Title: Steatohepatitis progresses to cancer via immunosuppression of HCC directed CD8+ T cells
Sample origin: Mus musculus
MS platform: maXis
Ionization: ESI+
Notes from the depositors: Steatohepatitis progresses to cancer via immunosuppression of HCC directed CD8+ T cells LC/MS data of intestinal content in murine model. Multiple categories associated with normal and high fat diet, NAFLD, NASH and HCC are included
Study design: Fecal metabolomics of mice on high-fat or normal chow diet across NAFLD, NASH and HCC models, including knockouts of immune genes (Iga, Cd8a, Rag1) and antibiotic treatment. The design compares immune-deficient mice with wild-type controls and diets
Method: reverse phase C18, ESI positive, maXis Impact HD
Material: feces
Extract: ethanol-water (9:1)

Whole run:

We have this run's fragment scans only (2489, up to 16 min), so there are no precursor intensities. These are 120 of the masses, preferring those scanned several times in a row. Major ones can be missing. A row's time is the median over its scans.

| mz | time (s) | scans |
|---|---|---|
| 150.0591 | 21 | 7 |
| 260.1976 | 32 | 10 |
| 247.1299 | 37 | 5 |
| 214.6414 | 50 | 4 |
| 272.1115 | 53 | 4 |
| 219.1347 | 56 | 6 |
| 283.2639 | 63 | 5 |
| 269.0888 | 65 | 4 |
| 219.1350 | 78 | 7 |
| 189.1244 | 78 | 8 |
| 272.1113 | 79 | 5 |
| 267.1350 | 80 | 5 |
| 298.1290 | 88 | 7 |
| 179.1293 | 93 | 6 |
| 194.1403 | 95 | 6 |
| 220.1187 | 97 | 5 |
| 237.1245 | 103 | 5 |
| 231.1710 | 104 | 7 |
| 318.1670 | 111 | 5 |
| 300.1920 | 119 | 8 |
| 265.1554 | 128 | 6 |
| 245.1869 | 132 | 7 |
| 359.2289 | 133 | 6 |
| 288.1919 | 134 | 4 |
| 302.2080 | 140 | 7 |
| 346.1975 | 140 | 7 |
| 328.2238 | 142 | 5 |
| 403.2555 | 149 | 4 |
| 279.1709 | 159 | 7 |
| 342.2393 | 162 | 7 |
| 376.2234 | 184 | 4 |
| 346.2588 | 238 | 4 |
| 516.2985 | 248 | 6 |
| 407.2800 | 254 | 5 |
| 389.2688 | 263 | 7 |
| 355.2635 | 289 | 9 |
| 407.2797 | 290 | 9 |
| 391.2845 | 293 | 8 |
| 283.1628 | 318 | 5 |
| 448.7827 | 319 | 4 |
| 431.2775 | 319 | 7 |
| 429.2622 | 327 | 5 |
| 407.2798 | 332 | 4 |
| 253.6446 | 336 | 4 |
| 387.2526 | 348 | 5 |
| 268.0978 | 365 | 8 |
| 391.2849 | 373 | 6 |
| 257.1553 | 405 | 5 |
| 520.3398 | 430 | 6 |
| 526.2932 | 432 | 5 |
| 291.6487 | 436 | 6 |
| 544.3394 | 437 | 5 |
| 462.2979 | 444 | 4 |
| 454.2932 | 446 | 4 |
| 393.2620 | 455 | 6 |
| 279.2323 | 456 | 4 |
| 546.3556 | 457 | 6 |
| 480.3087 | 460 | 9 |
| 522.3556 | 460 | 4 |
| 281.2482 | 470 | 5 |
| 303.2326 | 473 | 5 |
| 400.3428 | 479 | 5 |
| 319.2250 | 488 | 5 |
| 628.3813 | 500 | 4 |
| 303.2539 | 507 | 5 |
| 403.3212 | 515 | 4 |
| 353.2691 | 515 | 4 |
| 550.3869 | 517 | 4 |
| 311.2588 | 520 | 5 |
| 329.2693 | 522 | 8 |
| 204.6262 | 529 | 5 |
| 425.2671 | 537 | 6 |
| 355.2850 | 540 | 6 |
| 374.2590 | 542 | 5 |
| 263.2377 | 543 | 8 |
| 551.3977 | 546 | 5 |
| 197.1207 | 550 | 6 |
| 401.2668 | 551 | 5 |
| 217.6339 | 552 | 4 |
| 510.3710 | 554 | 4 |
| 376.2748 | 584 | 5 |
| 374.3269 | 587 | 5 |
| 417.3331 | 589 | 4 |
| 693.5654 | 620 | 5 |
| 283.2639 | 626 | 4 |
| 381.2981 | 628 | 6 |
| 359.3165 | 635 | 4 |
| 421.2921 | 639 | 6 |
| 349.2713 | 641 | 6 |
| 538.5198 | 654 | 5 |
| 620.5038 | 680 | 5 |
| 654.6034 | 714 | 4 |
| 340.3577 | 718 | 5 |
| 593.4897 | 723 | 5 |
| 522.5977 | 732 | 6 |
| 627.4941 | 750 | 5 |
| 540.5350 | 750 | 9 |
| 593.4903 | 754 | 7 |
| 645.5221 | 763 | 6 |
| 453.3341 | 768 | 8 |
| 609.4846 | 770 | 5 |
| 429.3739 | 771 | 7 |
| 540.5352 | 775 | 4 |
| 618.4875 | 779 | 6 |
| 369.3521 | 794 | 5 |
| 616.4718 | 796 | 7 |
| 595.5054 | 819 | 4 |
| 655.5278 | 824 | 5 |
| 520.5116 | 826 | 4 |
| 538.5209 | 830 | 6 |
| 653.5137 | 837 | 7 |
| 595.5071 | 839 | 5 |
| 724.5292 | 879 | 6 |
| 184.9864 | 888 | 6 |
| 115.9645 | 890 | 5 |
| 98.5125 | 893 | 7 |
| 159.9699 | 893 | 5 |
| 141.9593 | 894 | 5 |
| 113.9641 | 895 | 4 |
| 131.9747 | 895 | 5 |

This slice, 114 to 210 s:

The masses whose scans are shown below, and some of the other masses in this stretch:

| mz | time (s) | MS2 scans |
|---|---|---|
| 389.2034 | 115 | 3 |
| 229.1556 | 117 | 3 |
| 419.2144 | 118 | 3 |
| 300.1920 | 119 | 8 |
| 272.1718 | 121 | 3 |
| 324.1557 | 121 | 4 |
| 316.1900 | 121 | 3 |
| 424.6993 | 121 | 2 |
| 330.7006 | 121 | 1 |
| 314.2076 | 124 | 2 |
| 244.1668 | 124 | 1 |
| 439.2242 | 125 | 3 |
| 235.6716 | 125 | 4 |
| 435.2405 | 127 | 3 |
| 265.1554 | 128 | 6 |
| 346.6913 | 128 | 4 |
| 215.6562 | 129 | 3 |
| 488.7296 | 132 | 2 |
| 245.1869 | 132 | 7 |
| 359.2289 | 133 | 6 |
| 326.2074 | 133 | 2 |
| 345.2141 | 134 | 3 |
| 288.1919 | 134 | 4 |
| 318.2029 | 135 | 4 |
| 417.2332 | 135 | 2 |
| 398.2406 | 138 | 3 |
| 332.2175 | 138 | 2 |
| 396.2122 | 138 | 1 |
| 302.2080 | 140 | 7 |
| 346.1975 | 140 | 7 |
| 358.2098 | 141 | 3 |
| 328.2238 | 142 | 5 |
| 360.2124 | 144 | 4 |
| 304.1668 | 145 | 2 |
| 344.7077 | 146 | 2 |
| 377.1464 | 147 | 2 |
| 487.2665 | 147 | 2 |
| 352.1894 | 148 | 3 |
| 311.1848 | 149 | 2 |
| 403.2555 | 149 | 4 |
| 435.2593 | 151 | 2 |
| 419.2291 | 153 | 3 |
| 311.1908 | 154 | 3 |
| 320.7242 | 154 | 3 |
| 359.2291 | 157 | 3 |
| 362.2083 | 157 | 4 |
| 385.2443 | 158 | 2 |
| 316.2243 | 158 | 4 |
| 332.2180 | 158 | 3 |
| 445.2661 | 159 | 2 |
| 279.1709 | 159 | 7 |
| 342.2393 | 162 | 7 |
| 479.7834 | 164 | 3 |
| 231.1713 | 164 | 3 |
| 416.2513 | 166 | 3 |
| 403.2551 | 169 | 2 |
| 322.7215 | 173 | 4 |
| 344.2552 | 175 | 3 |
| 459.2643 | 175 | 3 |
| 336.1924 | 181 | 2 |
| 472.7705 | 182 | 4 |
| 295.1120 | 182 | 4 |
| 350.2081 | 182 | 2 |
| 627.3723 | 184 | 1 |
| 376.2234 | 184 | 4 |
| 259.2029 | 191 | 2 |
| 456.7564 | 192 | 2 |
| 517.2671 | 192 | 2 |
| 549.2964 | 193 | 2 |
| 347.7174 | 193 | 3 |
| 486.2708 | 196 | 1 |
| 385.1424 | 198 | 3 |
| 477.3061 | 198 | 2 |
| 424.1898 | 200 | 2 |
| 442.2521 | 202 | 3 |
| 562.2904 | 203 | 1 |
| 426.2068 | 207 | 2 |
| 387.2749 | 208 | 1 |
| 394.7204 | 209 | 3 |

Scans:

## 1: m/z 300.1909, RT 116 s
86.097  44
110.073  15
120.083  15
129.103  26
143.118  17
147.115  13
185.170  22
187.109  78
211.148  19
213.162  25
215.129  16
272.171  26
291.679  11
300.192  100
Likely formula C14H25N3O4 ([M+H]+, ion C14H26N3O4+). A better scan would help confirm this. (p = 0.73).
Candidates for C14H25N3O4 [M+H]+, with the chance of each: Ala-Pro-Ile, CCC(C)C(NC(=O)C1CCCN1C(=O)C(C)N)C(=O)O, p=0.28 | Ala-Pro-Leu, CC(C)CC(NC(=O)C1CCCN1C(=O)C(C)N)C(=O)O, p=0.11 | other, p=0.61
Assigned peaks: 300.192 C14H26N3O4+ (precursor) | 215.129 C11H19O4+ (loss of C3H7N3) | 213.162 C11H21N2O2+ (loss of C3H5NO2) | 187.109 C8H15N2O3+ (loss of C6H11NO) | 143.118 C7H15N2O+ (loss of C7H11NO3) | 129.103 C6H13N2O+ (loss of C8H13NO3) | 86.097 C5H12N+

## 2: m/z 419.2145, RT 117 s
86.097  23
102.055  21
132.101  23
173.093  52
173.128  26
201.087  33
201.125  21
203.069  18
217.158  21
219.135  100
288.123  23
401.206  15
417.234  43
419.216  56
Likely formula C17H30N4O8 ([M+H]+, ion C17H31N4O8+). (p = 0.79).
Assigned peaks: 419.216 C17H31N4O8+ (precursor) | 401.206 C17H29N4O7+ (loss of H2O) | 288.123 C16H18NO4+ | 219.135 C9H19N2O4+ | 201.125 C9H17N2O3+ | 201.087 C8H13N2O4+ | 173.128 C8H17N2O2+ | 173.093 C7H13N2O3+ | 132.101 C6H14NO2+ | 102.055 C4H8NO2+ | 86.097 C5H12N+

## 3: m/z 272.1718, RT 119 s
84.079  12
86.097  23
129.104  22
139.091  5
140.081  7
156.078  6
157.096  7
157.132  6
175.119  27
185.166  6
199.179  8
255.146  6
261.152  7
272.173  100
Likely formula C11H21N5O3 ([M+H]+, ion C11H22N5O3+). (p = 0.79). Likely class: Carboxylic acids and derivatives.
Assigned peaks: 272.173 C11H22N5O3+ (precursor) | 255.146 C11H19N4O3+ (loss of NH3) | 185.166 C10H21N2O+ (loss of CHN3O2) | 175.119 C6H15N4O2+ (loss of C5H7NO) | 156.078 C6H10N3O2+ (loss of C5H12N2O) | 140.081 C6H10N3O+ (loss of C5H12N2O2) | 86.097 C5H12N+ (loss of C6H10N4O3)

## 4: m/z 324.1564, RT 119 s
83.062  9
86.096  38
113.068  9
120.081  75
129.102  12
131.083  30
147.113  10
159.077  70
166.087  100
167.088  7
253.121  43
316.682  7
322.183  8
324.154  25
[M+H]+ of C15H21N3O5; probably Ala-Ser-Phe, CC(N)C(=O)NC(CO)C(=O)NC(Cc1ccccc1)C(=O)O or a near isomer. (p = 0.73).
Assigned peaks: 324.154 C15H22N3O5+ (precursor) | 253.121 C12H17N2O4+ (loss of C3H5NO) | 166.087 C9H12NO2+ (loss of C6H10N2O3) | 159.077 C6H11N2O3+ (loss of C9H11NO2) | 147.113 C6H15N2O2+ (loss of C9H7NO3) | 131.083 C5H11N2O2+ (loss of C10H11NO3) | 129.102 C6H13N2O+ (loss of C9H9NO4) | 120.081 C8H10N+ | 86.096 C5H12N+ | 83.062 C4H7N2+

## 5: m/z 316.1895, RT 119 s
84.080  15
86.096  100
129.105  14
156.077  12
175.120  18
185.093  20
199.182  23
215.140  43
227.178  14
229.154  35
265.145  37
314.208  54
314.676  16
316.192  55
Low-mass fragments fit 86.096 C5H12N+, 84.080 C5H10N+.

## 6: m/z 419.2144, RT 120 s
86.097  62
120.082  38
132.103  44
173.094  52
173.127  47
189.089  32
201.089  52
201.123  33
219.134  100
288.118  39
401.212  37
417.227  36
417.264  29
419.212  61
Likely formula C17H30N4O8 ([M+H]+, ion C17H31N4O8+). A better scan would help confirm this. (p = 0.75).
Assigned peaks: 419.212 C17H31N4O8+ (precursor) | 288.118 C11H18N3O6+ (loss of C6H13NO2) | 219.134 C9H19N2O4+ | 201.123 C9H17N2O3+ | 201.089 C8H13N2O4+ | 173.094 C7H13N2O3+ | 132.103 C6H14NO2+ | 120.082 C8H10N+ | 86.097 C5H12N+

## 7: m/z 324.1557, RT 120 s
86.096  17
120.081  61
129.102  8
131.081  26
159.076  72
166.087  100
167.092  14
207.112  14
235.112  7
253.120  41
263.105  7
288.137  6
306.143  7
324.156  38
[M+H]+ of C15H21N3O5; probably Ala-Ser-Phe, CC(N)C(=O)NC(CO)C(=O)NC(Cc1ccccc1)C(=O)O or a near isomer. (p = 0.74).
Assigned peaks: 324.156 C15H22N3O5+ (precursor) | 306.143 C15H20N3O4+ (loss of H2O) | 288.137 C15H18N3O3+ (loss of 2 H2O) | 263.105 C13H15N2O4+ (loss of C2H7NO) | 253.120 C12H17N2O4+ (loss of C3H5NO) | 207.112 C11H15N2O2+ (loss of C4H7NO3) | 166.087 C9H12NO2+ (loss of C6H10N2O3) | 159.076 C6H11N2O3+ (loss of C9H11NO2) | 131.081 C5H11N2O2+ (loss of C10H11NO3) | 129.102 C6H13N2O+ (loss of C9H9NO4) | 120.081 C8H10N+ | 86.096 C5H12N+

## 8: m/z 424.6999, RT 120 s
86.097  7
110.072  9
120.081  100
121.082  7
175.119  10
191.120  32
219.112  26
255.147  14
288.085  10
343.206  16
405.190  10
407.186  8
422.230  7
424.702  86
Low-mass fragments fit 120.081 C8H10N+, 86.097 C5H12N+.

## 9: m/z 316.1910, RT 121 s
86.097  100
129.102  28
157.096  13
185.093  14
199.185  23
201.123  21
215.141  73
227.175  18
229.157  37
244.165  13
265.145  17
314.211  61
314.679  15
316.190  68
Low-mass fragments fit 86.097 C5H12N+.

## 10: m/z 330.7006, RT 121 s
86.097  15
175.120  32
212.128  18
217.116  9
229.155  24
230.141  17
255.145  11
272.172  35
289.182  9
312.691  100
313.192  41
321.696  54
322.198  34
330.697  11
Mass differences fit H2O to 312.691. Low-mass fragments fit 86.097 C5H12N+.

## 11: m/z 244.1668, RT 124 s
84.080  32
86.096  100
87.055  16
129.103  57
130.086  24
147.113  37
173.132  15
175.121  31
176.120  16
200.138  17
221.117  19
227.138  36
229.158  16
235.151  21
Tentative composition C11H22N3O3+. (p = 0.59). Likely class: Carboxylic acids and derivatives.
Candidates for C11H21N3O3 [M+H]+, with the chance of each: prolyllysine, NCCCCC(NC(=O)C1CCCN1)C(=O)O, p=0.31 | other, p=0.69
Assigned peaks: 227.138 C11H19N2O3+ (loss of NH3) | 200.138 C9H18N3O2+ (loss of C2H4O) | 176.120 C10H14N3+ | 147.113 C6H15N2O2+ (loss of C5H7NO) | 130.086 C6H12NO2+ (loss of C5H10N2O) | 129.103 C6H13N2O+ (loss of C5H9NO2) | 87.055 C3H7N2O+ (loss of C8H15NO2) | 86.096 C5H12N+ (loss of C6H10N2O3) | 84.080 C5H10N+ (loss of C6H12N2O3)

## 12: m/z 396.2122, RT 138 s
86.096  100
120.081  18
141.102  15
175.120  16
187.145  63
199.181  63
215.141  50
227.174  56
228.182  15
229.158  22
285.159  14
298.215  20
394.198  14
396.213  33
Tentative composition C17H31N3NaO6+. Another ion of the same compound would help confirm this. (p = 0.61).
Assigned peaks: 396.213 C17H31N3NaO6+ (precursor) | 298.215 C15H28N3O3+ (loss of C2H3NaO3) | 199.181 C11H23N2O+ (loss of C6H8NNaO5) | 175.120 C9H16N2Na+ | 141.102 C7H13N2O+ | 120.081 C8H10N+ | 86.096 C5H12N+

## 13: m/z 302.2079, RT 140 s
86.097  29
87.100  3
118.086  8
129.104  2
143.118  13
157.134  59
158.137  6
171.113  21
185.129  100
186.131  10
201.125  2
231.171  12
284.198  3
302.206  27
Likely formula C14H27N3O4 ([M+H]+, ion C14H28N3O4+). (p = 1.00).
Candidates for C14H27N3O4 [M+H]+, with the chance of each: Ala-Leu-Val, CC(C)CC(NC(=O)C(C)N)C(=O)NC(C(=O)O)C(C)C, p=0.18 | Ala-Ile-Val, CCC(C)C(NC(=O)C(C)N)C(=O)NC(C(=O)O)C(C)C, p=0.09 | Ala-Val-Leu, CC(C)CC(NC(=O)C(NC(=O)C(C)N)C(C)C)C(=O)O, p=0.03 | other, p=0.70
Assigned peaks: 302.206 C14H28N3O4+ (precursor) | 231.171 C11H23N2O3+ (loss of C3H5NO) | 185.129 C9H17N2O2+ (loss of C5H11NO2) | 171.113 C8H15N2O2+ (loss of C6H13NO2) | 157.134 C8H17N2O+ (loss of C6H11NO3) | 143.118 C7H15N2O+ (loss of C7H13NO3) | 118.086 C5H12NO2+ (loss of C9H16N2O2) | 86.097 C5H12N+

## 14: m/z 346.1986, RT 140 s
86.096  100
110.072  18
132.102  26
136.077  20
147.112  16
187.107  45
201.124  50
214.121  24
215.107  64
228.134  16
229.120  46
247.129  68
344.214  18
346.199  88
Likely formula C15H27N3O6 ([M+H]+, ion C15H28N3O6+). (p = 0.96).
Assigned peaks: 346.199 C15H28N3O6+ (precursor) | 247.129 C10H19N2O5+ (loss of C5H9NO) | 229.120 C10H17N2O4+ (loss of C5H11NO2) | 228.134 C10H18N3O3+ (loss of C5H10O3) | 215.107 C14H15O2+ | 201.124 C9H17N2O3+ (loss of C6H11NO3) | 147.112 C6H15N2O2+ (loss of C9H13NO4) | 136.077 C8H10NO+ | 132.102 C6H14NO2+ | 110.072 C5H8N3+ | 86.096 C5H12N+

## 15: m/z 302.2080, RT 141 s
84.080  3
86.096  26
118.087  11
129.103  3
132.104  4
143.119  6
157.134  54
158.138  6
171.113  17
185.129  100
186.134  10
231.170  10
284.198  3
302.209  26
Likely formula C14H27N3O4 ([M+H]+, ion C14H28N3O4+). (p = 1.00).
Candidates for C14H27N3O4 [M+H]+, with the chance of each: Ala-Leu-Val, CC(C)CC(NC(=O)C(C)N)C(=O)NC(C(=O)O)C(C)C, p=0.18 | Ala-Ile-Val, CCC(C)C(NC(=O)C(C)N)C(=O)NC(C(=O)O)C(C)C, p=0.09 | Ala-Val-Leu, CC(C)CC(NC(=O)C(NC(=O)C(C)N)C(C)C)C(=O)O, p=0.03 | other, p=0.70
Assigned peaks: 302.209 C14H28N3O4+ (precursor) | 231.170 C11H23N2O3+ (loss of C3H5NO) | 185.129 C9H17N2O2+ (loss of C5H11NO2) | 171.113 C8H15N2O2+ (loss of C6H13NO2) | 157.134 C8H17N2O+ (loss of C6H11NO3) | 143.119 C7H15N2O+ (loss of C7H13NO3) | 118.087 C5H12NO2+ (loss of C9H16N2O2) | 86.096 C5H12N+

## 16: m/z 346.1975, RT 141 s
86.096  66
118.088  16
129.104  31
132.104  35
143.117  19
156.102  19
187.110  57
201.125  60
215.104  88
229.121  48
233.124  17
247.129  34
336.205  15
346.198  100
Likely formula C15H27N3O6 ([M+H]+, ion C15H28N3O6+). (p = 0.94).
Assigned peaks: 346.198 C15H28N3O6+ (precursor) | 247.129 C10H19N2O5+ (loss of C5H9NO) | 215.104 C9H15N2O4+ (loss of C6H13NO2) | 201.125 C9H17N2O3+ (loss of C6H11NO3) | 156.102 C8H14NO2+ (loss of C7H14N2O4) | 132.104 C6H14NO2+ | 86.096 C5H12N+

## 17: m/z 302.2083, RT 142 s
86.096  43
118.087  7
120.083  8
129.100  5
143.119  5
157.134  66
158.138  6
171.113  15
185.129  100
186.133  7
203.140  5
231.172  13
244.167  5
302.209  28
Likely formula C14H27N3O4 ([M+H]+, ion C14H28N3O4+). (p = 0.98).
Candidates for C14H27N3O4 [M+H]+, with the chance of each: Ala-Leu-Val, CC(C)CC(NC(=O)C(C)N)C(=O)NC(C(=O)O)C(C)C, p=0.18 | Ala-Ile-Val, CCC(C)C(NC(=O)C(C)N)C(=O)NC(C(=O)O)C(C)C, p=0.09 | Ala-Val-Leu, CC(C)CC(NC(=O)C(NC(=O)C(C)N)C(C)C)C(=O)O, p=0.03 | other, p=0.70
Assigned peaks: 302.209 C14H28N3O4+ (precursor) | 231.172 C11H23N2O3+ (loss of C3H5NO) | 203.140 C9H19N2O3+ (loss of C5H9NO) | 185.129 C9H17N2O2+ (loss of C5H11NO2) | 171.113 C8H15N2O2+ (loss of C6H13NO2) | 157.134 C8H17N2O+ (loss of C6H11NO3) | 143.119 C7H15N2O+ (loss of C7H13NO3) | 118.087 C5H12NO2+ (loss of C9H16N2O2) | 86.096 C5H12N+

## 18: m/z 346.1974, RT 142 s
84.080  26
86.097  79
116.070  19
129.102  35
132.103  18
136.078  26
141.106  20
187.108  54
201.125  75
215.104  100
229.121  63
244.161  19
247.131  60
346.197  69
Likely formula C15H27N3O6 ([M+H]+, ion C15H28N3O6+). (p = 0.95).
Assigned peaks: 346.197 C15H28N3O6+ (precursor) | 247.131 C10H19N2O5+ (loss of C5H9NO) | 215.104 C9H15N2O4+ (loss of C6H13NO2) | 201.125 C9H17N2O3+ (loss of C6H11NO3) | 187.108 C8H15N2O3+ (loss of C7H13NO3) | 132.103 C6H14NO2+ | 129.102 C6H13N2O+ | 116.070 C5H10NO2+ | 86.097 C5H12N+ | 84.080 C5H10N+

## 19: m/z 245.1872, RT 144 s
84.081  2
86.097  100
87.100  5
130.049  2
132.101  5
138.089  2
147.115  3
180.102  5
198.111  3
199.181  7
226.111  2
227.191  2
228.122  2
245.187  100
[M+H]+, C12H24N2O3, CC(C)CC(N)C(=O)NC(CC(C)C)C(=O)O, Leucylleucine [level 2] Alternative with the same formula: H-Leu-Ile-OH (CCC(C)C(NC(=O)C(N)CC(C)C)C(=O)O). Class: Organic acids and derivatives / Carboxylic acids and derivatives.
Assigned peaks: 245.187 C12H25N2O3+ (precursor) | 199.181 C11H23N2O+ (loss of CH2O2) | 132.101 C6H14NO2+ (loss of C6H11NO) | 86.097 C5H12N+ (loss of C7H13NO3)

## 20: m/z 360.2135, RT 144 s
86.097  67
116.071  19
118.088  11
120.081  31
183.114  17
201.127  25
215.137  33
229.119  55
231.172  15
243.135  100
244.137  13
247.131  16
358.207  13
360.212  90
Likely formula C16H29N3O6 ([M+H]+, ion C16H30N3O6+). (p = 0.92).
Assigned peaks: 247.131 C10H19N2O5+ (loss of C6H11NO) | 243.135 C11H19N2O4+ (loss of C5H11NO2) | 231.172 C11H23N2O3+ (loss of C5H7NO3) | 229.119 C10H17N2O4+ (loss of C6H13NO2) | 201.127 C14H17O+ | 183.114 C9H15N2O2+ (loss of C7H15NO4) | 120.081 C8H10N+ | 116.071 C5H10NO2+ | 86.097 C5H12N+

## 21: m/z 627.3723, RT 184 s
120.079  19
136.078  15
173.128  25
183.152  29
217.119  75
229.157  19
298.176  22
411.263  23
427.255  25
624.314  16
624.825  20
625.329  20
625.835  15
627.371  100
Tentative composition C29H51N6O9+. (p = 0.58).
Candidates for C29H50N6O9 [M+H]+, with the chance of each: CCC(C)C(NC(=O)C1CCCN1C(=O)C(N)C(C)C)C(=O)NC(C(=O)N1CCCC1C(=O)NC(C(=O)O)C(C)O)C(C)O, p=0.33 | CCC(C)C(NC(=O)C1CCCN1C(=O)C(NC(=O)C1CCCN1C(=O)C(NC(=O)C(N)CO)C(C)CC)C(C)O)C(=O)O, p=0.03 | other, p=0.64
Assigned peaks: 627.371 C29H51N6O9+ (precursor) | 298.176 C14H24N3O4+ | 229.157 C11H21N2O3+ | 173.128 C8H17N2O2+

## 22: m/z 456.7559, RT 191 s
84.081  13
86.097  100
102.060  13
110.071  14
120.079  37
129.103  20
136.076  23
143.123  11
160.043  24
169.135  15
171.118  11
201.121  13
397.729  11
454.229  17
Low-mass fragments fit 171.118 C13H15+, 86.097 C5H12N+, 84.081 C5H10N+.

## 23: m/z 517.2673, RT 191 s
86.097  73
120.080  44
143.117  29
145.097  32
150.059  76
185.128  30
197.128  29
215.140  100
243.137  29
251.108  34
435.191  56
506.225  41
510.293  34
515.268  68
Low-mass fragments fit 145.097 C6H13N2O2+, 86.097 C5H12N+.

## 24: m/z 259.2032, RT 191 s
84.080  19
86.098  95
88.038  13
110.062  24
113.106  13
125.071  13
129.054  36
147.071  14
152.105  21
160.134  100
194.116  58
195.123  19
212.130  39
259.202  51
Likely formula C13H26N2O3 ([M+H]+, ion C13H27N2O3+). A better scan would help confirm this. (p = 0.84).
Assigned peaks: 259.202 C13H27N2O3+ (precursor) | 160.134 C8H18NO2+ (loss of C5H9NO) | 129.054 C6H9O3+ (loss of C7H18N2) | 125.071 C6H9N2O+ | 113.106 C6H13N2+ (loss of C7H14O3) | 86.098 C5H12N+ (loss of C8H15NO3) | 84.080 C5H10N+ (loss of C8H17NO3)

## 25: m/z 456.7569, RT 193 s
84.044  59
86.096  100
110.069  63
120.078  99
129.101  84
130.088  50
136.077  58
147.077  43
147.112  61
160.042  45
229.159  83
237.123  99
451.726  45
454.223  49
Low-mass fragments fit 147.112 C6H15N2O2+, 136.077 C8H10NO+, 130.088 C6H12NO2+, 86.096 C5H12N+.

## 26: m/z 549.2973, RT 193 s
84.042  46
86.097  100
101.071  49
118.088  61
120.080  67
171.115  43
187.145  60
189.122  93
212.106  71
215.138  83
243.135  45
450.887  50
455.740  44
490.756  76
Low-mass fragments fit 101.071 C4H9N2O+, 86.097 C5H12N+.

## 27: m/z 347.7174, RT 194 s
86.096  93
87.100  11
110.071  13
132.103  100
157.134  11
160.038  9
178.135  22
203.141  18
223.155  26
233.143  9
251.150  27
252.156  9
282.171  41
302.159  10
Low-mass fragments fit 132.103 C6H14NO2+, 86.096 C5H12N+.

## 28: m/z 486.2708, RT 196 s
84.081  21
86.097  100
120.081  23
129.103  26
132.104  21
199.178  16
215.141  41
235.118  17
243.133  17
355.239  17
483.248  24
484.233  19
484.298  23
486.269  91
Low-mass fragments fit 132.104 C6H14NO2+, 120.081 C8H10N+, 86.097 C5H12N+, 84.081 C5H10N+.

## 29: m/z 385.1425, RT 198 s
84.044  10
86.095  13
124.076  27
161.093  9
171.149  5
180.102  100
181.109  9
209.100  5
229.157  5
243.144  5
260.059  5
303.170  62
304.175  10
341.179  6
Low-mass fragments fit 86.095 C5H12N+, 84.044 C4H6NO+. Tentative formulas, best first: C17H25N2O6S+, score 0.09.

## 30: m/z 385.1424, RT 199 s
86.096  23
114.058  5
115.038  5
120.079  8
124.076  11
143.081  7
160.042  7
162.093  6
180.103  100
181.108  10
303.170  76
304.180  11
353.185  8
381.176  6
Low-mass fragments fit 86.096 C5H12N+. Tentative formulas, best first: C17H25N2O6S+, score 0.09.

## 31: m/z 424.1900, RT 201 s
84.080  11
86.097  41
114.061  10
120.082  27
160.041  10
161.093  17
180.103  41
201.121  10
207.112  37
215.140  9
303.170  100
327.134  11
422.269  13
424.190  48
Low-mass fragments fit 120.082 C8H10N+, 86.097 C5H12N+, 84.080 C5H10N+. Tentative formulas, best first: C20H30N3O5S+, score 0.10.

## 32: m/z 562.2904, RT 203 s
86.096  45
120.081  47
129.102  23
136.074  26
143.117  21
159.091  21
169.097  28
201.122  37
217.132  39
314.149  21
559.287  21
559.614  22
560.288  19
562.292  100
Tentative composition C24H44N5O8S+. This spectrum alone may not be enough to confirm it. (p = 0.60).
Assigned peaks: 562.292 C24H44N5O8S+ (precursor) | 159.091 C10H11N2+ | 143.117 C7H15N2O+ | 129.102 C6H13N2O+ | 120.081 C8H10N+ | 86.096 C5H12N+

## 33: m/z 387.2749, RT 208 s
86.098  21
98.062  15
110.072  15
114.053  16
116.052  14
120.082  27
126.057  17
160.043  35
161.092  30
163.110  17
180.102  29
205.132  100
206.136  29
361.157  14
Tentative composition C20H36N4NaO2+. A better scan would help confirm this. (p = 0.81).
Assigned peaks: 205.132 C10H18N2NaO+ (loss of C10H18N2O) | 180.102 C10H14NO2+ | 163.110 C9H16NaO+ | 120.082 C8H10N+ | 114.053 C3H9NNaO2+ | 110.072 C5H8N3+ | 86.098 C5H12N+

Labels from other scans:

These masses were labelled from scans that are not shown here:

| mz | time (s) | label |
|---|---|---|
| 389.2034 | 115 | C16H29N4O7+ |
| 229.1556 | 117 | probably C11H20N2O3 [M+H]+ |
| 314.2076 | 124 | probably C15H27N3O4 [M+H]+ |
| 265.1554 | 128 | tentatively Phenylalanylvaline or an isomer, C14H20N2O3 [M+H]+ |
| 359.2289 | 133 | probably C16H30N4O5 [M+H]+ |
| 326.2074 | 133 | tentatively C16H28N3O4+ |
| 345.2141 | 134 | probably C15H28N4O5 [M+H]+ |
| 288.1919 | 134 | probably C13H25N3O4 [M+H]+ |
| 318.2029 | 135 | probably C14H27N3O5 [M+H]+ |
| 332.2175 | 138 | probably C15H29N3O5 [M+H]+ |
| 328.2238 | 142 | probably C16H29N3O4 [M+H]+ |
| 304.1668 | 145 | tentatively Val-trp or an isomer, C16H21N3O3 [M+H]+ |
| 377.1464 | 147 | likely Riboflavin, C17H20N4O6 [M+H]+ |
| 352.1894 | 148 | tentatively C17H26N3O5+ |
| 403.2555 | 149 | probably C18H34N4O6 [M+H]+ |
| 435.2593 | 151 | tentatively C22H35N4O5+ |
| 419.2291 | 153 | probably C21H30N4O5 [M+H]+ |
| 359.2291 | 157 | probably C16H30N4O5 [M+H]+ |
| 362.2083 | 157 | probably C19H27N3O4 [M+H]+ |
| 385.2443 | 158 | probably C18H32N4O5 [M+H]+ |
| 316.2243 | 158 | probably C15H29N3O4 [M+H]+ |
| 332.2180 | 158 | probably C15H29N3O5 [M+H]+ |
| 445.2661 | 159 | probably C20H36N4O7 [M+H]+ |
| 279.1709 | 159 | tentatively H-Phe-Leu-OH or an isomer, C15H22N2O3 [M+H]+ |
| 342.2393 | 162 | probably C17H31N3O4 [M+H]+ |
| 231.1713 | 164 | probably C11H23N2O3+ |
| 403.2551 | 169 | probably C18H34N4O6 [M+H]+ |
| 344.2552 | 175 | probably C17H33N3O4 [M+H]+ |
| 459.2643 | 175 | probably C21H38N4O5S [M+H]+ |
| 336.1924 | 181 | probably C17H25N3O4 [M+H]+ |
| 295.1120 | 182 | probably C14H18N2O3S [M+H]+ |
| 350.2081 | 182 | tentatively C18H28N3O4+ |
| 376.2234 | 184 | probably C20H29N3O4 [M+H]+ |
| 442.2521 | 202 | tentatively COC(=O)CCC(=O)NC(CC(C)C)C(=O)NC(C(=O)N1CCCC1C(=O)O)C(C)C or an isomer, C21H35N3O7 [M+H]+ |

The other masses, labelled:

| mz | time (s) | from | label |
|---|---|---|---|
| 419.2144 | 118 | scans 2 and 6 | probably C17H30N4O8 [M+H]+ |
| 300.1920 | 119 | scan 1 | probably C14H25N3O4 [M+H]+ |
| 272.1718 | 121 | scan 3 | probably C11H21N5O3 [M+H]+ |
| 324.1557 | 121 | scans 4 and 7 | likely Ala-Ser-Phe or an isomer, C15H21N3O5 [M+H]+ |
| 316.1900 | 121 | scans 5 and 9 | unlabelled |
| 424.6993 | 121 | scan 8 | unlabelled |
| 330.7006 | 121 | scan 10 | unlabelled |
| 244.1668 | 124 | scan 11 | tentatively C11H22N3O3+ |
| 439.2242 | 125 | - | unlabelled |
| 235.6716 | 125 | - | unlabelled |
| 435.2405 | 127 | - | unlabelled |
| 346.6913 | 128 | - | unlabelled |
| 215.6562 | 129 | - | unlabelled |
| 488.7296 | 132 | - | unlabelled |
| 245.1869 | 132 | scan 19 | putatively Leucylleucine or an isomer, C12H24N2O3 [M+H]+ |
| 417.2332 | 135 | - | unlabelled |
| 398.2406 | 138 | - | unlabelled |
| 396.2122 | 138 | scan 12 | tentatively C17H31N3NaO6+ |
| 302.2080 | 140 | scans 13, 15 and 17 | probably C14H27N3O4 [M+H]+ |
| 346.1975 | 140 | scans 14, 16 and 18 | probably C15H27N3O6 [M+H]+ |
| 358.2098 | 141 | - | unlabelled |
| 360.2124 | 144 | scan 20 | probably C16H29N3O6 [M+H]+ |
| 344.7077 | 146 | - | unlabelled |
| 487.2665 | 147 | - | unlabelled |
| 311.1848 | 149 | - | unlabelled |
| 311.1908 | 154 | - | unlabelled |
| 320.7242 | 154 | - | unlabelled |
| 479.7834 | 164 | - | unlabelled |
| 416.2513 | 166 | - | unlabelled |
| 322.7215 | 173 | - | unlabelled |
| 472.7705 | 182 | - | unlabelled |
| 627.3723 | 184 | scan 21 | tentatively C29H51N6O9+ |
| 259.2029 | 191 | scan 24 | probably C13H26N2O3 [M+H]+ |
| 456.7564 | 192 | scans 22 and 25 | unlabelled |
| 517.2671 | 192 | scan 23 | unlabelled |
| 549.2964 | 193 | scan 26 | unlabelled |
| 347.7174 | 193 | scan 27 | unlabelled |
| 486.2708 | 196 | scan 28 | unlabelled |
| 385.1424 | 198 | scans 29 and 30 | unlabelled |
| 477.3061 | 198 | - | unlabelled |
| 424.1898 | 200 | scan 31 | unlabelled |
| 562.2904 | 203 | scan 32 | tentatively C24H44N5O8S+ |
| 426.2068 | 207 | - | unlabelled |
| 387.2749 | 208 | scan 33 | tentatively C20H36N4NaO2+ |
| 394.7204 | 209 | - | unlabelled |